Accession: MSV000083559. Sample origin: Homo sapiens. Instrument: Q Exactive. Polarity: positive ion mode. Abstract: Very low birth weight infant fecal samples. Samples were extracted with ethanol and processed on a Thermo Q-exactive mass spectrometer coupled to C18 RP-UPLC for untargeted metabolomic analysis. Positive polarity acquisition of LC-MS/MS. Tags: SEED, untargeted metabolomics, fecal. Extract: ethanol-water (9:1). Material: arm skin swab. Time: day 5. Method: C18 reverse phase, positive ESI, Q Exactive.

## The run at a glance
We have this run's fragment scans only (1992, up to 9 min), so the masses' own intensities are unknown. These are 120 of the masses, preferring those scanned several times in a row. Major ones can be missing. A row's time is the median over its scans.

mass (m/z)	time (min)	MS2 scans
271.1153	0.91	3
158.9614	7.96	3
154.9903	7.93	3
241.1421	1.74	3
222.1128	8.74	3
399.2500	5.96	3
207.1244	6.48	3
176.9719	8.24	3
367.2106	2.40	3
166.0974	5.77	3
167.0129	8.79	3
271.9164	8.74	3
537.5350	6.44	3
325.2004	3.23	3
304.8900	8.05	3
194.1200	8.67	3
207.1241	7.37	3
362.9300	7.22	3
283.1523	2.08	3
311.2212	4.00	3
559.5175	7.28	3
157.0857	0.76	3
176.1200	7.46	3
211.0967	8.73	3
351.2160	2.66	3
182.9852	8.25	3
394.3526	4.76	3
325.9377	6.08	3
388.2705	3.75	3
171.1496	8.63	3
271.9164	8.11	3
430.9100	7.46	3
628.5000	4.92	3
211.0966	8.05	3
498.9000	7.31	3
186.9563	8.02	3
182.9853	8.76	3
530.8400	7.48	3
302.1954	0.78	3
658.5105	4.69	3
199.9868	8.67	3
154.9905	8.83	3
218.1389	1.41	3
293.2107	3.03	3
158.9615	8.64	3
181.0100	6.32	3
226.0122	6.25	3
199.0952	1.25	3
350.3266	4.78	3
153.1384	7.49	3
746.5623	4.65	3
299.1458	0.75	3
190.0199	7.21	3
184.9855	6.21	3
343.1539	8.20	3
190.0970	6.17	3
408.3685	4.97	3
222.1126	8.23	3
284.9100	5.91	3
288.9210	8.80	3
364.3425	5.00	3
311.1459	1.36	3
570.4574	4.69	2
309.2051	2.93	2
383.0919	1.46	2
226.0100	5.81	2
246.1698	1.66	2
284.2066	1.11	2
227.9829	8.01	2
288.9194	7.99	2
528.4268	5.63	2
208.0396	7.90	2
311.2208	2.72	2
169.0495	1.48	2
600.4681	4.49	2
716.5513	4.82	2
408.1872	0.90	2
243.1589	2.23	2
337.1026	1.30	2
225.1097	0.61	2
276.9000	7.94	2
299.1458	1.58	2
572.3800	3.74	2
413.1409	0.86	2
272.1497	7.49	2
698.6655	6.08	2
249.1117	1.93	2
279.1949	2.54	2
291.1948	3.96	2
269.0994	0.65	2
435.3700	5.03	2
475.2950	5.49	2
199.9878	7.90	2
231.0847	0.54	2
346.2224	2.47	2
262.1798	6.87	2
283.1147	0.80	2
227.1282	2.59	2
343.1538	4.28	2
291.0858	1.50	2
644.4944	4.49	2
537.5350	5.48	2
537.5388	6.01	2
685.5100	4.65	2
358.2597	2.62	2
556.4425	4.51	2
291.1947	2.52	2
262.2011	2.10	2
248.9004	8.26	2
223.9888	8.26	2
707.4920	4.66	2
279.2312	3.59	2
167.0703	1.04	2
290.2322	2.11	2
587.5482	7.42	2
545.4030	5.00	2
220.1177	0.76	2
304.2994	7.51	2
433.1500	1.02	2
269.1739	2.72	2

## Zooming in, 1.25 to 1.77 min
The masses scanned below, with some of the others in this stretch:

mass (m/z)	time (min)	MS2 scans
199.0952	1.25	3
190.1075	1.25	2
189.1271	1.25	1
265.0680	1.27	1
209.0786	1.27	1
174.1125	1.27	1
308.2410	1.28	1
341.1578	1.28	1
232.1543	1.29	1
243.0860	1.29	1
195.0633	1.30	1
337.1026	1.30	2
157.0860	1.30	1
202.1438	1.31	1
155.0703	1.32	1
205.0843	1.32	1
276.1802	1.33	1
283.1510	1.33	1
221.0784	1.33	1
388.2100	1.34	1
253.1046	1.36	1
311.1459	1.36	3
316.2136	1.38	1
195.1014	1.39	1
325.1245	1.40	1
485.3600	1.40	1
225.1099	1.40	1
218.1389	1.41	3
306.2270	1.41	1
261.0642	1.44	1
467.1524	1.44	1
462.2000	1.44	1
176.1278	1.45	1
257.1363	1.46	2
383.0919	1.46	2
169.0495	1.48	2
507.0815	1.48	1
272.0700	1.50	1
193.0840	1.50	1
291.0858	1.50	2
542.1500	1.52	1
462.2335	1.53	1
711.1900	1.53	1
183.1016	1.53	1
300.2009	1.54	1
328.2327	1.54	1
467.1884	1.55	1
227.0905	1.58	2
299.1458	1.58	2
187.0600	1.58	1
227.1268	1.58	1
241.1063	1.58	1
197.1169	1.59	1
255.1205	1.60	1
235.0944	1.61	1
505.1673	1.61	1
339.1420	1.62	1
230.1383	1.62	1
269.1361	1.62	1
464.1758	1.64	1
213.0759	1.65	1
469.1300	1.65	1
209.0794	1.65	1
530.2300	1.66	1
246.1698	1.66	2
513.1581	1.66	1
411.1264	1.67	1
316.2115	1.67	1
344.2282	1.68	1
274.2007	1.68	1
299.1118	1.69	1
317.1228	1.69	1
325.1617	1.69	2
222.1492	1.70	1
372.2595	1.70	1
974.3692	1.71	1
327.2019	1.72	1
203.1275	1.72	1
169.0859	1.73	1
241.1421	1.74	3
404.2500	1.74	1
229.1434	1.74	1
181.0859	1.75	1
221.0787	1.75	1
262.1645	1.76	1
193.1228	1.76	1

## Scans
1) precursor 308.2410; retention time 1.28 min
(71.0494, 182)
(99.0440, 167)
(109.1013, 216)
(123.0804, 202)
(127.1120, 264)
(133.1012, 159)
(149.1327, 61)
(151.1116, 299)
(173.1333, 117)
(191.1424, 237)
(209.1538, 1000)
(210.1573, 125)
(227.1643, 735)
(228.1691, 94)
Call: By mass alone: 149.1327 C11H17+, 133.1012 C10H13+, 109.1013 C8H13+, 99.0440 C5H7O2+, 71.0494 C4H7O+.

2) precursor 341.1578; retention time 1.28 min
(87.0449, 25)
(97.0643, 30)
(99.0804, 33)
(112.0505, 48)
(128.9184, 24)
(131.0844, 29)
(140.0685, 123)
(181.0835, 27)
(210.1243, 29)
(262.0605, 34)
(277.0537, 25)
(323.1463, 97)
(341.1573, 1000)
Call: Mass differences fit H2O to 323.1463. By mass alone: 112.0505 C4H6N3O+, 99.0804 C6H11O+.

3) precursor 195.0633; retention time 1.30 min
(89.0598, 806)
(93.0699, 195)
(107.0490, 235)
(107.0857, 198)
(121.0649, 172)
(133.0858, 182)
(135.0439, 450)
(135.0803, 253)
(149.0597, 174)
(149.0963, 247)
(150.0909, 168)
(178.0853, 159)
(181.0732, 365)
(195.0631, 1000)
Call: Best ion formula, uncertain: C8H12NaO4+. A better scan would help confirm this. Estimated probability 0.77.
Fragment ions:
m/z 89.0598 C4H9O2+
m/z 93.0699 C7H9+
m/z 107.0490 C7H7O+
m/z 121.0649 C8H9O+
m/z 135.0439 C8H7O2+
m/z 195.0631 precursor

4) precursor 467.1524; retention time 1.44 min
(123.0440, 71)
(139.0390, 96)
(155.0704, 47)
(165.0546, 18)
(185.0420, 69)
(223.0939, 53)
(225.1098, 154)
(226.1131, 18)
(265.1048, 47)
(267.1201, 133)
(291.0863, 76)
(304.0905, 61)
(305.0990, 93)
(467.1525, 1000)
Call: Best ion formula, uncertain: C20H28NaO11+. A better scan would help confirm this. Estimated probability 0.77.
Fragment ions:
m/z 123.0440 C7H7O2+
m/z 139.0390 C7H7O3+
m/z 155.0704 C8H11O3+
m/z 165.0546 C9H9O3+
m/z 185.0420 C6H10NaO5+
m/z 223.0939 C10H16NaO4+
m/z 225.1098 C10H18NaO4+
m/z 265.1048 C12H18NaO5+
m/z 267.1201 C12H20NaO5+
m/z 291.0863 C15H15O6+
m/z 304.0905 C14H17NaO6+•
m/z 305.0990 C14H18NaO6+
m/z 467.1525 precursor

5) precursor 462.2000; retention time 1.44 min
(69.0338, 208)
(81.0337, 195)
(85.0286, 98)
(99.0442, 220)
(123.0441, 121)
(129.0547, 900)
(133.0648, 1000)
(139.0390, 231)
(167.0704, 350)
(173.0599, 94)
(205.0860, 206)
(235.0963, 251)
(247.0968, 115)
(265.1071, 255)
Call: C20H32NO11+; most likely C20H28O11 as [M+NH4]+. No structure assigned. Estimated probability 0.81.
Fragment ions:
m/z 69.0338 C4H5O+
m/z 81.0337 C5H5O+
m/z 85.0286 C4H5O2+
m/z 99.0442 C5H7O2+
m/z 123.0441 C7H7O2+
m/z 129.0547 C6H9O3+
m/z 133.0648 C9H9O+
m/z 139.0390 C7H7O3+
m/z 167.0704 C9H11O3+
m/z 173.0599 C11H9O2+
m/z 205.0860 C12H13O3+
m/z 235.0963 C13H15O4+
m/z 247.0968 C14H15O4+
m/z 265.1071 C14H17O5+

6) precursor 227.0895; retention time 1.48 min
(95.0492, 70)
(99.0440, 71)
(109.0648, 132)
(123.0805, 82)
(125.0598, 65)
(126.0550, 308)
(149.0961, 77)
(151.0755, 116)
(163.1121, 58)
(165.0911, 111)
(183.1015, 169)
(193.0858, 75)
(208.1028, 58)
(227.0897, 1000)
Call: C9H16NaO5+; most likely C9H16O5 as [M+Na]+. No structure assigned. This ion alone may not settle the call. Estimated probability 0.92.
Fragment ions:
m/z 95.0492 C6H7O+
m/z 99.0440 C5H7O2+
m/z 109.0648 C7H9O+
m/z 125.0598 C7H9O2+
m/z 151.0755 C9H11O2+
m/z 227.0897 precursor

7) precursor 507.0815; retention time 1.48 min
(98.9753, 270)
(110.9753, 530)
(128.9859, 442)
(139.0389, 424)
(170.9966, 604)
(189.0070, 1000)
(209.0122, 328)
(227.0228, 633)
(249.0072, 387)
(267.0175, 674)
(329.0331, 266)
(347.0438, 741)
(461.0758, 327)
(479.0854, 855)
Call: Likely metal adduct ion. Estimated probability 0.75.

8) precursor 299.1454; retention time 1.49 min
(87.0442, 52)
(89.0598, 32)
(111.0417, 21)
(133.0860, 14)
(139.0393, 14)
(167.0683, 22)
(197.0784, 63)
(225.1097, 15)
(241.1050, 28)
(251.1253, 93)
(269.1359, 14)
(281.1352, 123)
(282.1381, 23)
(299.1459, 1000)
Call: Mass differences fit H2O to 281.1352, CH2O to 269.1359. By mass alone: 133.0860 C6H13O3+, 89.0598 C4H9O2+, 87.0442 C4H7O2+. Possible markers: 89.0598 (polyethylene glycol unit).

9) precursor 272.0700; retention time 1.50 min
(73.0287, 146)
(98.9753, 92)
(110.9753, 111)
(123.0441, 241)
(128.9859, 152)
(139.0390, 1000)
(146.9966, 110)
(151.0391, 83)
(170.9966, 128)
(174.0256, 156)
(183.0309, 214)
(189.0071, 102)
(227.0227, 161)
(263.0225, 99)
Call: By mass alone: 139.0390 C7H7O3+, 123.0441 C7H7O2+, 73.0287 C3H5O2+. Candidate ion formulas, none certain: C10H14N3O4S+ 0.15.

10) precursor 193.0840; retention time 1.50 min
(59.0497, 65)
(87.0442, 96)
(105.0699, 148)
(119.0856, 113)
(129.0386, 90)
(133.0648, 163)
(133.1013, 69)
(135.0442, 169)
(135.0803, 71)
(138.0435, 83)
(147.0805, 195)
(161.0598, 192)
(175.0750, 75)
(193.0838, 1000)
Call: Best ion formula, uncertain: C9H14NaO3+. The call may need more than this one scan.

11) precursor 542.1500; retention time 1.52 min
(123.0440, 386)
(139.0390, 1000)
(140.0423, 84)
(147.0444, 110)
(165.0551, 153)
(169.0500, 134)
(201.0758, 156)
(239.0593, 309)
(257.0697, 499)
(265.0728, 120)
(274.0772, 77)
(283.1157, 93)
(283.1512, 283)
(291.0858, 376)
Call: C23H28NO14+; most likely C23H24O14 as [M+NH4]+. No structure assigned. Estimated probability 0.97.
Fragment ions:
m/z 123.0440 C7H7O2+
m/z 139.0390 C7H7O3+
m/z 147.0444 C9H7O2+
m/z 165.0551 C9H9O3+
m/z 169.0500 C8H9O4+
m/z 201.0758 C9H13O5+
m/z 265.0728 C16H11NO3+•
m/z 274.0772 C7H16NO10+
m/z 291.0858 C15H15O6+

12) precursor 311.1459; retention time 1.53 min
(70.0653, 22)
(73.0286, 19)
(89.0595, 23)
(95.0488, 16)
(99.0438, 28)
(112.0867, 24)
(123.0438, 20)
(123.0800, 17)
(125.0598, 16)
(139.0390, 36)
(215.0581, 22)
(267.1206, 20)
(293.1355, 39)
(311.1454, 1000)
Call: Mass differences fit H2O to 293.1355. Candidate ion formulas, none certain: C12H19N6O4+ 0.79. Top candidate: [M+H]+ of C12H18N6O4. Assuming C12H19N6O4+: assigned ions: 293.1355 C12H17N6O3+, 267.1206 C10H15N6O3+, 139.0390 C7H7O3+, 125.0598 C7H9O2+, 123.0438 C7H7O2+, 112.0867 C5H10N3+, 99.0438 C5H7O2+, 95.0488 C6H7O+, 89.0595 C4H9O2+, 73.0286 C3H5O2+, 70.0653 C4H8N+.

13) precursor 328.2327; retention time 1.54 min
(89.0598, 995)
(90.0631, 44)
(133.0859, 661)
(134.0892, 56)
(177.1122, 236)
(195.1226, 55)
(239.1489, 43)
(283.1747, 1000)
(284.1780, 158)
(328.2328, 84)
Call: Tentatively CCOCCOCCOCCOCCOCCOCCO (C14H30O7, [M+NH4]+). Estimated probability 0.62.
Fragment ions:
m/z 89.0598 C4H9O2+
m/z 133.0859 C6H13O3+
m/z 177.1122 C8H17O4+
m/z 195.1226 C8H19O5+
m/z 239.1489 C10H23O6+
m/z 283.1747 C12H27O7+
m/z 328.2328 precursor
Ranked candidates for C14H30O7 [M+NH4]+:
CCOCCOCCOCCOCCOCCOCCO: 0.62
other: 0.38

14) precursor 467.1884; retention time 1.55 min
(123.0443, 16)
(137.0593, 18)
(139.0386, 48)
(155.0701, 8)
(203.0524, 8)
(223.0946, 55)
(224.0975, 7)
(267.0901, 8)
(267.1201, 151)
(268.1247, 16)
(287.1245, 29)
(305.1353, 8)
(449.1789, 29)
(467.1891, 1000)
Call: Best ion formula, uncertain: C21H32NaO10+. Estimated probability 0.73.
Fragment ions:
m/z 123.0443 C7H7O2+
m/z 137.0593 C8H9O2+
m/z 139.0386 C7H7O3+
m/z 155.0701 C8H11O3+
m/z 203.0524 C6H12NaO6+
m/z 223.0946 C10H16NaO4+
m/z 267.1201 C12H20NaO5+
m/z 287.1245 C15H20NaO4+
m/z 305.1353 C15H22NaO5+
m/z 449.1789 C21H30NaO9+
m/z 467.1891 precursor

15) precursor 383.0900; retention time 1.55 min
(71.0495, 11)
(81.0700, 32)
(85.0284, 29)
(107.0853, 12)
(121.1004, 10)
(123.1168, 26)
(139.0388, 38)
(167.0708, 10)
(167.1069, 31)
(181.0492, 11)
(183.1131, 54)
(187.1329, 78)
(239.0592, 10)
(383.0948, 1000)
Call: By mass alone: 167.0708 C9H11O3+, 123.1168 C9H15+, 107.0853 C8H11+, 85.0284 C4H5O2+, 81.0700 C6H9+, 71.0495 C4H7O+. Candidate ion formulas, none certain: C16H19N2O7S+ 0.39.

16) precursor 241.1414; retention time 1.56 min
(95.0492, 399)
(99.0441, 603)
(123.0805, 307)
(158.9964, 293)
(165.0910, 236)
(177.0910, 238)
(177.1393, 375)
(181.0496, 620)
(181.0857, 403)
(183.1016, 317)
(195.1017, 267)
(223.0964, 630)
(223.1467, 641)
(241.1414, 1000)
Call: C11H22NaO4+; most likely C11H22O4 as [M+Na]+. No structure assigned. This ion alone may not settle the call. Estimated probability 0.79.
Fragment ions:
m/z 95.0492 C6H7O+
m/z 99.0441 C5H7O2+
m/z 241.1414 precursor

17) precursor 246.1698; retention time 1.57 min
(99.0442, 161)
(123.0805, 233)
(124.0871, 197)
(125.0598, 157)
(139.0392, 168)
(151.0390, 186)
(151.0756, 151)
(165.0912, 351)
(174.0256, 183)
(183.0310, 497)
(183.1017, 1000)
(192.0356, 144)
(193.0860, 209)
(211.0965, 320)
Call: C12H24NO4+; most likely C12H20O4 as [M+NH4]+. No structure assigned. Estimated probability 0.78.
Fragment ions:
m/z 99.0442 C5H7O2+
m/z 125.0598 C7H9O2+
m/z 151.0756 C9H11O2+
m/z 165.0912 C10H13O2+
m/z 183.1017 C10H15O3+

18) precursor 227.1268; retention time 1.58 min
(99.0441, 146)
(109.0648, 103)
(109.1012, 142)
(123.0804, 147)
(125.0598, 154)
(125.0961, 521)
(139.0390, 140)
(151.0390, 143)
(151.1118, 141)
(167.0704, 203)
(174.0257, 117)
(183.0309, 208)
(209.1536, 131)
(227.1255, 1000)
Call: By mass alone: 151.1118 C10H15O+, 139.0390 C7H7O3+, 125.0961 C8H13O+, 125.0598 C7H9O2+, 109.1012 C8H13+, 109.0648 C7H9O+, 99.0441 C5H7O2+.

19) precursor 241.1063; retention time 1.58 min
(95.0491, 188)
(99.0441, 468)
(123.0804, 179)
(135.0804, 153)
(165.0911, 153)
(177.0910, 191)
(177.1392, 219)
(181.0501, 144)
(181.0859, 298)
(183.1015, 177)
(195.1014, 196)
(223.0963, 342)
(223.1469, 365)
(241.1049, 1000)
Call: Mass differences fit H2O to 223.0963, CH2O2 to 195.1014, C2H4O2 to 181.0859, CH2O2 + H2O to 177.0910. By mass alone: 135.0804 C9H11O+, 99.0441 C5H7O2+, 95.0491 C6H7O+.

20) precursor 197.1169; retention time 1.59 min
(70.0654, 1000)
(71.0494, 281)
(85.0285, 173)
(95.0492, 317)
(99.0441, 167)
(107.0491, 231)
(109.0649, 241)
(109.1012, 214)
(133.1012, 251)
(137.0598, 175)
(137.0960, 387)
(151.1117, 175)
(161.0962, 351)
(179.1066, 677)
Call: Mass differences fit H2O to 179.1066, 2 H2O to 161.0962, C2H4O2 to 137.0960, CH2O2 + H2O to 133.1012. By mass alone: 151.1117 C10H15O+, 137.0960 C9H13O+, 133.1012 C10H13+, 109.1012 C8H13+, 109.0649 C7H9O+, 107.0491 C7H7O+, 99.0441 C5H7O2+, 95.0492 C6H7O+, 85.0285 C4H5O2+, 71.0494 C4H7O+.

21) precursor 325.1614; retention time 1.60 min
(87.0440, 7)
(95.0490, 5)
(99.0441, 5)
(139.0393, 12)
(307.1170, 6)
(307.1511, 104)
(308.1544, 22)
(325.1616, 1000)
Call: C15H26NaO6+; most likely C15H26O6 as [M+Na]+. No structure assigned. Estimated probability 0.85.
Fragment ions:
m/z 87.0440 C4H7O2+
m/z 95.0490 C6H7O+
m/z 99.0441 C5H7O2+
m/z 139.0393 C7H7O3+
m/z 307.1511 C15H24NaO5+
m/z 325.1616 precursor

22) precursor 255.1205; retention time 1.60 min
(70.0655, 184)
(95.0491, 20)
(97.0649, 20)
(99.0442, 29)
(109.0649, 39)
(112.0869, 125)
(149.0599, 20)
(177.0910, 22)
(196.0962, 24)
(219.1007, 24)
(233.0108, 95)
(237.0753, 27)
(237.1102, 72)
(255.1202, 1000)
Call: Mass differences fit H2O to 237.1102. By mass alone: 112.0869 C5H10N3+, 99.0442 C5H7O2+, 97.0649 C6H9O+, 70.0655 C4H8N+. Possible markers: 70.0655 (proline immonium).

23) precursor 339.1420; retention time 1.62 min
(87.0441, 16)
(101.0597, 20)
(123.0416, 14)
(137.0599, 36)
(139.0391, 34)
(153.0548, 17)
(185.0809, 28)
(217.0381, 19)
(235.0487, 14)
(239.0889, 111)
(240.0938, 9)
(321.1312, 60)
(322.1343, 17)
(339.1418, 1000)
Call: Best ion formula, uncertain: C15H24NaO7+. Estimated probability 0.59.
Fragment ions:
m/z 87.0441 C4H7O2+
m/z 101.0597 C5H9O2+
m/z 123.0416 C5H8NaO2+
m/z 137.0599 C8H9O2+
m/z 139.0391 C7H7O3+
m/z 153.0548 C8H9O3+
m/z 185.0809 C9H13O4+
m/z 239.0889 C10H16NaO5+
m/z 321.1312 C15H22NaO6+
m/z 339.1418 precursor

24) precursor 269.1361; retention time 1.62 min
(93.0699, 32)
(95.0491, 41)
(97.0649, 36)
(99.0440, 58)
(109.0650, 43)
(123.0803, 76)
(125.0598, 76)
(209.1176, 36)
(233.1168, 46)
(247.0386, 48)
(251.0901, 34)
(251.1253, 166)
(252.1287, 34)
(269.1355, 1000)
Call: Ion formula C12H22NaO5+; adduct and structure open. This ion alone may not settle the call. Estimated probability 0.98.
Fragment ions:
m/z 93.0699 C7H9+
m/z 95.0491 C6H7O+
m/z 97.0649 C6H9O+
m/z 99.0440 C5H7O2+
m/z 109.0650 C7H9O+
m/z 125.0598 C7H9O2+
m/z 209.1176 C12H17O3+
m/z 251.1253 C12H20NaO4+
m/z 269.1355 precursor

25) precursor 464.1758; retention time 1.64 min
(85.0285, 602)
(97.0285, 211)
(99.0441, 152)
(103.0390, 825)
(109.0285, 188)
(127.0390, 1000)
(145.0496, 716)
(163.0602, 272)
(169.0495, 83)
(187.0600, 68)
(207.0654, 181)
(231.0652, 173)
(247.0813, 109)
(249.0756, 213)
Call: Tentatively COc1cc(OC2OC(COC(=O)CC(C)(O)CC(=O)O)C(O)C(O)C2O)ccc1O or a related isomer (C19H26O12, [M+NH4]+). Estimated probability 0.51.
Fragment ions:
m/z 85.0285 C4H5O2+
m/z 97.0285 C5H5O2+
m/z 99.0441 C5H7O2+
m/z 103.0390 C4H7O3+
m/z 109.0285 C6H5O2+
m/z 127.0390 C6H7O3+
m/z 145.0496 C6H9O4+
m/z 163.0602 C6H11O5+
m/z 169.0495 C8H9O4+
m/z 187.0600 C8H11O5+
m/z 207.0654 C11H11O4+
m/z 231.0652 C13H11O4+
m/z 247.0813 C10H15O7+
m/z 249.0756 C13H13O5+
Ranked candidates for C19H26O12 [M+NH4]+:
COc1cc(OC2OC(COC(=O)CC(C)(O)CC(=O)O)C(O)C(O)C2O)ccc1O: 0.28
other: 0.72

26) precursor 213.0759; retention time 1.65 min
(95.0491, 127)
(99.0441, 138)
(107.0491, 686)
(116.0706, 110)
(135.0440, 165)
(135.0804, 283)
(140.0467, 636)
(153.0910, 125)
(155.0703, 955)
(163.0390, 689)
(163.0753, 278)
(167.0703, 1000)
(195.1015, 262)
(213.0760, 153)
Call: Tentatively Danielone, COc1cc(C(=O)CO)cc(OC)c1O (C10H12O5, [M+H]+). Estimated probability 0.67.
Fragment ions:
m/z 95.0491 C6H7O+
m/z 99.0441 C5H7O2+
m/z 107.0491 C7H7O+
m/z 135.0440 C8H7O2+
m/z 135.0804 C9H11O+
m/z 140.0467 C7H8O3+•
m/z 155.0703 C8H11O3+
m/z 163.0390 C9H7O3+
m/z 167.0703 C9H11O3+
m/z 213.0760 precursor
Ranked candidates for C10H12O5 [M+H]+:
Danielone, COc1cc(C(=O)CO)cc(OC)c1O: 0.67
other: 0.33

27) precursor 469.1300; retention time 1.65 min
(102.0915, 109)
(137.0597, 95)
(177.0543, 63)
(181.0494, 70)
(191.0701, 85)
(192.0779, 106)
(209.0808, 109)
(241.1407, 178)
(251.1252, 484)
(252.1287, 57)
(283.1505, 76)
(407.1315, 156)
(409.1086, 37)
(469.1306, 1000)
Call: Comes out with scan 25, and together they fit one molecule, C19H26O12, as [M+NH4]+ there and [M+Na]+ here. So this ion is probably C19H26NaO12+.
Fragment ions:
m/z 137.0597 C8H9O2+
m/z 177.0543 C10H9O3+
m/z 181.0494 C9H9O4+
m/z 191.0701 C11H11O3+
m/z 192.0779 C11H12O3+•
m/z 209.0808 C11H13O4+
m/z 241.1407 C11H22NaO4+
m/z 251.1252 C12H20NaO4+
m/z 407.1315 C18H24NaO9+
m/z 469.1306 precursor
Ranked candidates for C19H26O12 [M+Na]+:
COc1cc(OC2OC(COC(=O)CC(C)(O)CC(=O)O)C(O)C(O)C2O)ccc1O: 0.28
other: 0.72

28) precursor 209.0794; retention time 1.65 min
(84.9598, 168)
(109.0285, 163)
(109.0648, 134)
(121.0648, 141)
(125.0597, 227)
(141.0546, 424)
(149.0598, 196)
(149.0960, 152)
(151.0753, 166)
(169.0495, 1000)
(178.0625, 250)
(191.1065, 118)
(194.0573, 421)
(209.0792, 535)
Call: Best ion formula, uncertain: C9H14NaO4+. A better scan would help confirm this.

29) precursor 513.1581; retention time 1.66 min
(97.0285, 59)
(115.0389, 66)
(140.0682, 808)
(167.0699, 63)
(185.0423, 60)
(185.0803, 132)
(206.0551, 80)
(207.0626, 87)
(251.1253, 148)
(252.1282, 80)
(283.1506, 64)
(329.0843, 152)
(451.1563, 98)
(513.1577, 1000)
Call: C21H30NaO13+; most likely C21H30O13 as [M+Na]+. No structure assigned.

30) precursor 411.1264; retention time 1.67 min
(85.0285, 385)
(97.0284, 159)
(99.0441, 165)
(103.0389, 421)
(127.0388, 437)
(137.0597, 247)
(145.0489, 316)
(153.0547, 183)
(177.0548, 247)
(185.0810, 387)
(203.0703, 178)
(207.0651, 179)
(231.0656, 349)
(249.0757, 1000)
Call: Best ion formula, uncertain: C19H23O10+. A better scan would help confirm this. Estimated probability 0.72.
Fragment ions:
m/z 85.0285 C4H5O2+
m/z 97.0284 C5H5O2+
m/z 99.0441 C5H7O2+
m/z 103.0389 C4H7O3+
m/z 127.0388 C6H7O3+
m/z 137.0597 C8H9O2+
m/z 145.0489 C6H9O4+
m/z 153.0547 C8H9O3+
m/z 177.0548 C10H9O3+
m/z 185.0810 C9H13O4+
m/z 203.0703 C12H11O3+
m/z 207.0651 C11H11O4+
m/z 231.0656 C13H11O4+
m/z 249.0757 C13H13O5+

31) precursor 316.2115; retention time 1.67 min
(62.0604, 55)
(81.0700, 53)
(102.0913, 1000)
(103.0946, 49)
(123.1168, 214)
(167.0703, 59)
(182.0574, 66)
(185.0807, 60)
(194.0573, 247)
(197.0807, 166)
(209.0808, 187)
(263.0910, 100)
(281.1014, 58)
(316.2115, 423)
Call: C16H30NO5+; most likely C16H29NO5 as [M+H]+. No structure assigned. A better scan would help confirm this. Estimated probability 0.91.
Fragment ions:
m/z 62.0604 C2H8NO+
m/z 81.0700 C6H9+
m/z 102.0913 C5H12NO+
m/z 123.1168 C9H15+
m/z 167.0703 C9H11O3+
m/z 185.0807 C9H13O4+
m/z 316.2115 precursor
Ranked candidates for C16H29NO5 [M+H]+:
COC(=O)CCC(=O)OCCN1C(C)(C)CC(O)CC1(C)C: 0.40
C=C(CC(=O)OC)OOCCN1C(C)(C)CC(O)CC1(C)C: 0.04
other: 0.56

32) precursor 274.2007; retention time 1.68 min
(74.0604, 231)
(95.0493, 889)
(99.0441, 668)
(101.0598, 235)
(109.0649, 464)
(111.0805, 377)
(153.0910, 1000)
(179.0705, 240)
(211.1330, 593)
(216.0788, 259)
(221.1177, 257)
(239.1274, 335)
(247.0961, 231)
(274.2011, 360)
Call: Ion formula C14H28NO4+; adduct and structure open. A better scan would help confirm this. Estimated probability 0.92.
Fragment ions:
m/z 95.0493 C6H7O+
m/z 99.0441 C5H7O2+
m/z 101.0598 C5H9O2+
m/z 109.0649 C7H9O+
m/z 111.0805 C7H11O+
m/z 211.1330 C12H19O3+
m/z 274.2011 precursor

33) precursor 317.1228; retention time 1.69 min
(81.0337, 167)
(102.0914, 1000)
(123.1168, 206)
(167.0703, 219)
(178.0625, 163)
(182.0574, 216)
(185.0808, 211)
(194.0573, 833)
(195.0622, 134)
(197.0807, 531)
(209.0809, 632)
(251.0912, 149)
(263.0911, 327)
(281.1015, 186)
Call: C14H21O8+; most likely C14H20O8 as [M+H]+. No structure assigned. Estimated probability 0.95.
Fragment ions:
m/z 81.0337 C5H5O+
m/z 123.1168 C9H15+
m/z 167.0703 C9H11O3+
m/z 178.0625 C10H10O3+•
m/z 182.0574 C9H10O4+•
m/z 185.0808 C9H13O4+
m/z 194.0573 C10H10O4+•
m/z 197.0807 C10H13O4+
m/z 209.0809 C11H13O4+
m/z 251.0912 C13H15O5+
m/z 263.0911 C14H15O5+
m/z 281.1015 C14H17O6+

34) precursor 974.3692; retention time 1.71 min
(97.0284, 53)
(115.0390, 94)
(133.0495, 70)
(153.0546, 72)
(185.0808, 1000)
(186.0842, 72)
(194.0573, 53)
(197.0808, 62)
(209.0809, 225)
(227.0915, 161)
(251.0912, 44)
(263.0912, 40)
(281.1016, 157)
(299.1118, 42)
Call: Best ion formula, uncertain: C40H64NO26+. Estimated probability 0.67.
Fragment ions:
m/z 97.0284 C5H5O2+
m/z 115.0390 C5H7O3+
m/z 133.0495 C5H9O4+
m/z 153.0546 C8H9O3+
m/z 185.0808 C9H13O4+
m/z 197.0808 C10H13O4+
m/z 209.0809 C11H13O4+
m/z 227.0915 C11H15O5+
m/z 251.0912 C13H15O5+
m/z 263.0912 C14H15O5+
m/z 281.1016 C14H17O6+
m/z 299.1118 C14H19O7+

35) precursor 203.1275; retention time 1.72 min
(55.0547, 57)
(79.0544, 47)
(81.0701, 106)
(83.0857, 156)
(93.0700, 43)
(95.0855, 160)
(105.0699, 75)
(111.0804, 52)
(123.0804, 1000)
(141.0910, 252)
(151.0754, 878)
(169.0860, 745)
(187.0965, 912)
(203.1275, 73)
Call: Ion formula C10H19O4+; adduct and structure open. Estimated probability 0.98.
Fragment ions:
m/z 55.0547 C4H7+
m/z 79.0544 C6H7+
m/z 81.0701 C6H9+
m/z 83.0857 C6H11+
m/z 93.0700 C7H9+
m/z 95.0855 C7H11+
m/z 105.0699 C8H9+
m/z 111.0804 C7H11O+
m/z 141.0910 C8H13O2+
m/z 151.0754 C9H11O2+
m/z 169.0860 C9H13O3+
m/z 187.0965 C9H15O4+
m/z 203.1275 precursor

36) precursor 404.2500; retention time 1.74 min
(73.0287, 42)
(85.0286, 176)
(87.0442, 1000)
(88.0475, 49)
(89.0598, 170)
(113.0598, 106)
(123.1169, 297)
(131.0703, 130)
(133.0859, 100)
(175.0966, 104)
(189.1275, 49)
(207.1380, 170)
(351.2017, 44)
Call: Best ion formula, uncertain: C16H38NO10+. This ion alone may not settle the call. Estimated probability 0.67.
Fragment ions:
m/z 73.0287 C3H5O2+
m/z 85.0286 C4H5O2+
m/z 87.0442 C4H7O2+
m/z 89.0598 C4H9O2+
m/z 113.0598 C6H9O2+
m/z 123.1169 C9H15+
m/z 131.0703 C6H11O3+
m/z 133.0859 C6H13O3+
m/z 175.0966 C8H15O4+
m/z 189.1275 C13H17O+
m/z 207.1380 C13H19O2+
m/z 351.2017 C16H31O8+

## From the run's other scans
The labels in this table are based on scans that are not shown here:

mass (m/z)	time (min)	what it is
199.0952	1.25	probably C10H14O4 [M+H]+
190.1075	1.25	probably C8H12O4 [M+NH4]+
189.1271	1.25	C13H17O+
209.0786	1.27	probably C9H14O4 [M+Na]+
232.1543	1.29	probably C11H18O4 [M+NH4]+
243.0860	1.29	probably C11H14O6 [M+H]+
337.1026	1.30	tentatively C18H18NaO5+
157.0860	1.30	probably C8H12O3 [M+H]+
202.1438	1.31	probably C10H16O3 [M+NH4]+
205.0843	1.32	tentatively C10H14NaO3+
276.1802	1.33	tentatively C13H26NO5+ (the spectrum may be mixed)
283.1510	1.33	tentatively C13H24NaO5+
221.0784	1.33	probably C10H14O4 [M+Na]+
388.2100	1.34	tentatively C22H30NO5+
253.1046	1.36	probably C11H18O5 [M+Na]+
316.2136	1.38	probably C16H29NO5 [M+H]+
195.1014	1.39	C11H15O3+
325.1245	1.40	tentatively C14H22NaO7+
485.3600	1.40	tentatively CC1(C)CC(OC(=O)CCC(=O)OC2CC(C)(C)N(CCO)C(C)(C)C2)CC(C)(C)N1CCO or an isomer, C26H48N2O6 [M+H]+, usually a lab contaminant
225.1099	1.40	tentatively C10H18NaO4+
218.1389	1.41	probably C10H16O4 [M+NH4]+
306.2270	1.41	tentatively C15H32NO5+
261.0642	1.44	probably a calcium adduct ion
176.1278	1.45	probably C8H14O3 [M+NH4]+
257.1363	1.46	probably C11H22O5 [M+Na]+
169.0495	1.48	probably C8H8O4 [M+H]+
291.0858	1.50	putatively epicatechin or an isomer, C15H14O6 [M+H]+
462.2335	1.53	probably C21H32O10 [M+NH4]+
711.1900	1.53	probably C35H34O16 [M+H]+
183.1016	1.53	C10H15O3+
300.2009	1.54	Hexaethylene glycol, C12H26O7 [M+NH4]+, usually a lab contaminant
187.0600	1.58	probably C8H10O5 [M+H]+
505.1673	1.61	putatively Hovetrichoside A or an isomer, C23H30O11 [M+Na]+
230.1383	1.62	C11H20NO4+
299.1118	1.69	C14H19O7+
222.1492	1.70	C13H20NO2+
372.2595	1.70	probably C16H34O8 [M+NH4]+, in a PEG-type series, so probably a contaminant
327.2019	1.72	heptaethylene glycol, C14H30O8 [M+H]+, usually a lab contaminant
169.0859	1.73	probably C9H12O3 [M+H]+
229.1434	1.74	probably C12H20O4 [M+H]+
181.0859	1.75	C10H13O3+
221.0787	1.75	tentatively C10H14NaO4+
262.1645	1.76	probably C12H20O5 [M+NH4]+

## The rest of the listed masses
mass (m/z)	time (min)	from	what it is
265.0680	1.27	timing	probably [M+Na]+ of the molecule that gives 243.0860 (C11H14O6)
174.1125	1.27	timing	probably [M+NH4]+ of the molecule that gives 157.0860 (C8H12O3)
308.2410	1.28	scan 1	unlabelled
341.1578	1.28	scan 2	unlabelled
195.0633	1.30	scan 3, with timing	probably [M+Na]+ of the molecule that gives 190.1075 (C8H12O4)
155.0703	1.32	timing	probably [M+H-H2O]+ of the molecule that gives 190.1075 (C8H12O4)
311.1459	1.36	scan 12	unlabelled
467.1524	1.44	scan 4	tentatively C20H28NaO11+
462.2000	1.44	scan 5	probably C20H28O11 [M+NH4]+
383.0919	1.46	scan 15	unlabelled
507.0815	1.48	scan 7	probably a metal adduct ion
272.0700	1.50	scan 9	unlabelled
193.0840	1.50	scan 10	tentatively C9H14NaO3+
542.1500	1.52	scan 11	probably C23H24O14 [M+NH4]+
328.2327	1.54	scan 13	tentatively CCOCCOCCOCCOCCOCCOCCO, C14H30O7 [M+NH4]+, usually a lab contaminant
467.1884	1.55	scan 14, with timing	probably [M+Na]+ of the molecule that gives 462.2335 (C21H32O10)
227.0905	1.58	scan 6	probably C9H16O5 [M+Na]+
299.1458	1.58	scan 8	unlabelled
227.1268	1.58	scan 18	unlabelled
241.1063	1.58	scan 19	unlabelled
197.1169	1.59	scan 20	unlabelled
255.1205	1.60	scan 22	unlabelled
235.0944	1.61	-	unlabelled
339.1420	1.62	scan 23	tentatively C15H24NaO7+
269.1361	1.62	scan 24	probably C12H22NaO5+
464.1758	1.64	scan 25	tentatively COc1cc(OC2OC(COC(=O)CC(C)(O)CC(=O)O)C(O)C(O)C2O)ccc1O or an isomer, C19H26O12 [M+NH4]+
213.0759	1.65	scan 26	tentatively Danielone, C10H12O5 [M+H]+
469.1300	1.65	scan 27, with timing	probably [M+Na]+ of the molecule that gives 464.1758 (C19H26O12)
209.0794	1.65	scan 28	tentatively C9H14NaO4+
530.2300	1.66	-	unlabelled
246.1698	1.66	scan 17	probably C12H20O4 [M+NH4]+
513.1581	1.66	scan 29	probably C21H30O13 [M+Na]+
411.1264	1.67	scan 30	tentatively C19H23O10+
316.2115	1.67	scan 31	probably C16H29NO5 [M+H]+
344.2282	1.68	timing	probably [M+NH4]+ of the molecule that gives 327.2019 (heptaethylene glycol), usually a lab contaminant
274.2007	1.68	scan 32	probably C14H28NO4+
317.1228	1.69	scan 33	probably C14H20O8 [M+H]+
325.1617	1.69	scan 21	probably C15H26O6 [M+Na]+
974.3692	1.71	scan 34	tentatively C40H64NO26+
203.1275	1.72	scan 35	C10H19O4+
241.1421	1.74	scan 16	probably C11H22O4 [M+Na]+
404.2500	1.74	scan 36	tentatively C16H38NO10+
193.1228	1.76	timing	probably [M+H-2H2O]+ of the molecule that gives 229.1434 (C12H20O4)

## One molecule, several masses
- At 1.25 min, 3 masses probably come from one molecule, C8H12O4: 190.1075 [M+NH4]+, 195.0633 [M+Na]+ and 155.0703 [M+H-H2O]+.
- At 1.29 min, 2 masses probably come from one molecule, C11H14O6: 243.0860 [M+H]+ and 265.0680 [M+Na]+.
- At 1.30 min, 2 masses probably come from one molecule, C8H12O3: 157.0860 [M+H]+ and 174.1125 [M+NH4]+.
- At 1.53 min, 2 masses probably come from one molecule, C21H32O10: 462.2335 [M+NH4]+ and 467.1884 [M+Na]+.
- At 1.64 min, 2 masses probably come from one molecule, tentatively COc1cc(OC2OC(COC(=O)CC(C)(O)CC(=O)O)C(O)C(O)C2O)ccc1O or an isomer (C19H26O12): 464.1758 [M+NH4]+ and 469.1300 [M+Na]+.
- At 1.72 min, 2 masses probably come from one molecule, heptaethylene glycol (C14H30O8), usually a lab contaminant: 327.2019 [M+H]+ and 344.2282 [M+NH4]+.
- At 1.74 min, 2 masses probably come from one molecule, C12H20O4: 229.1434 [M+H]+ and 193.1228 [M+H-2H2O]+.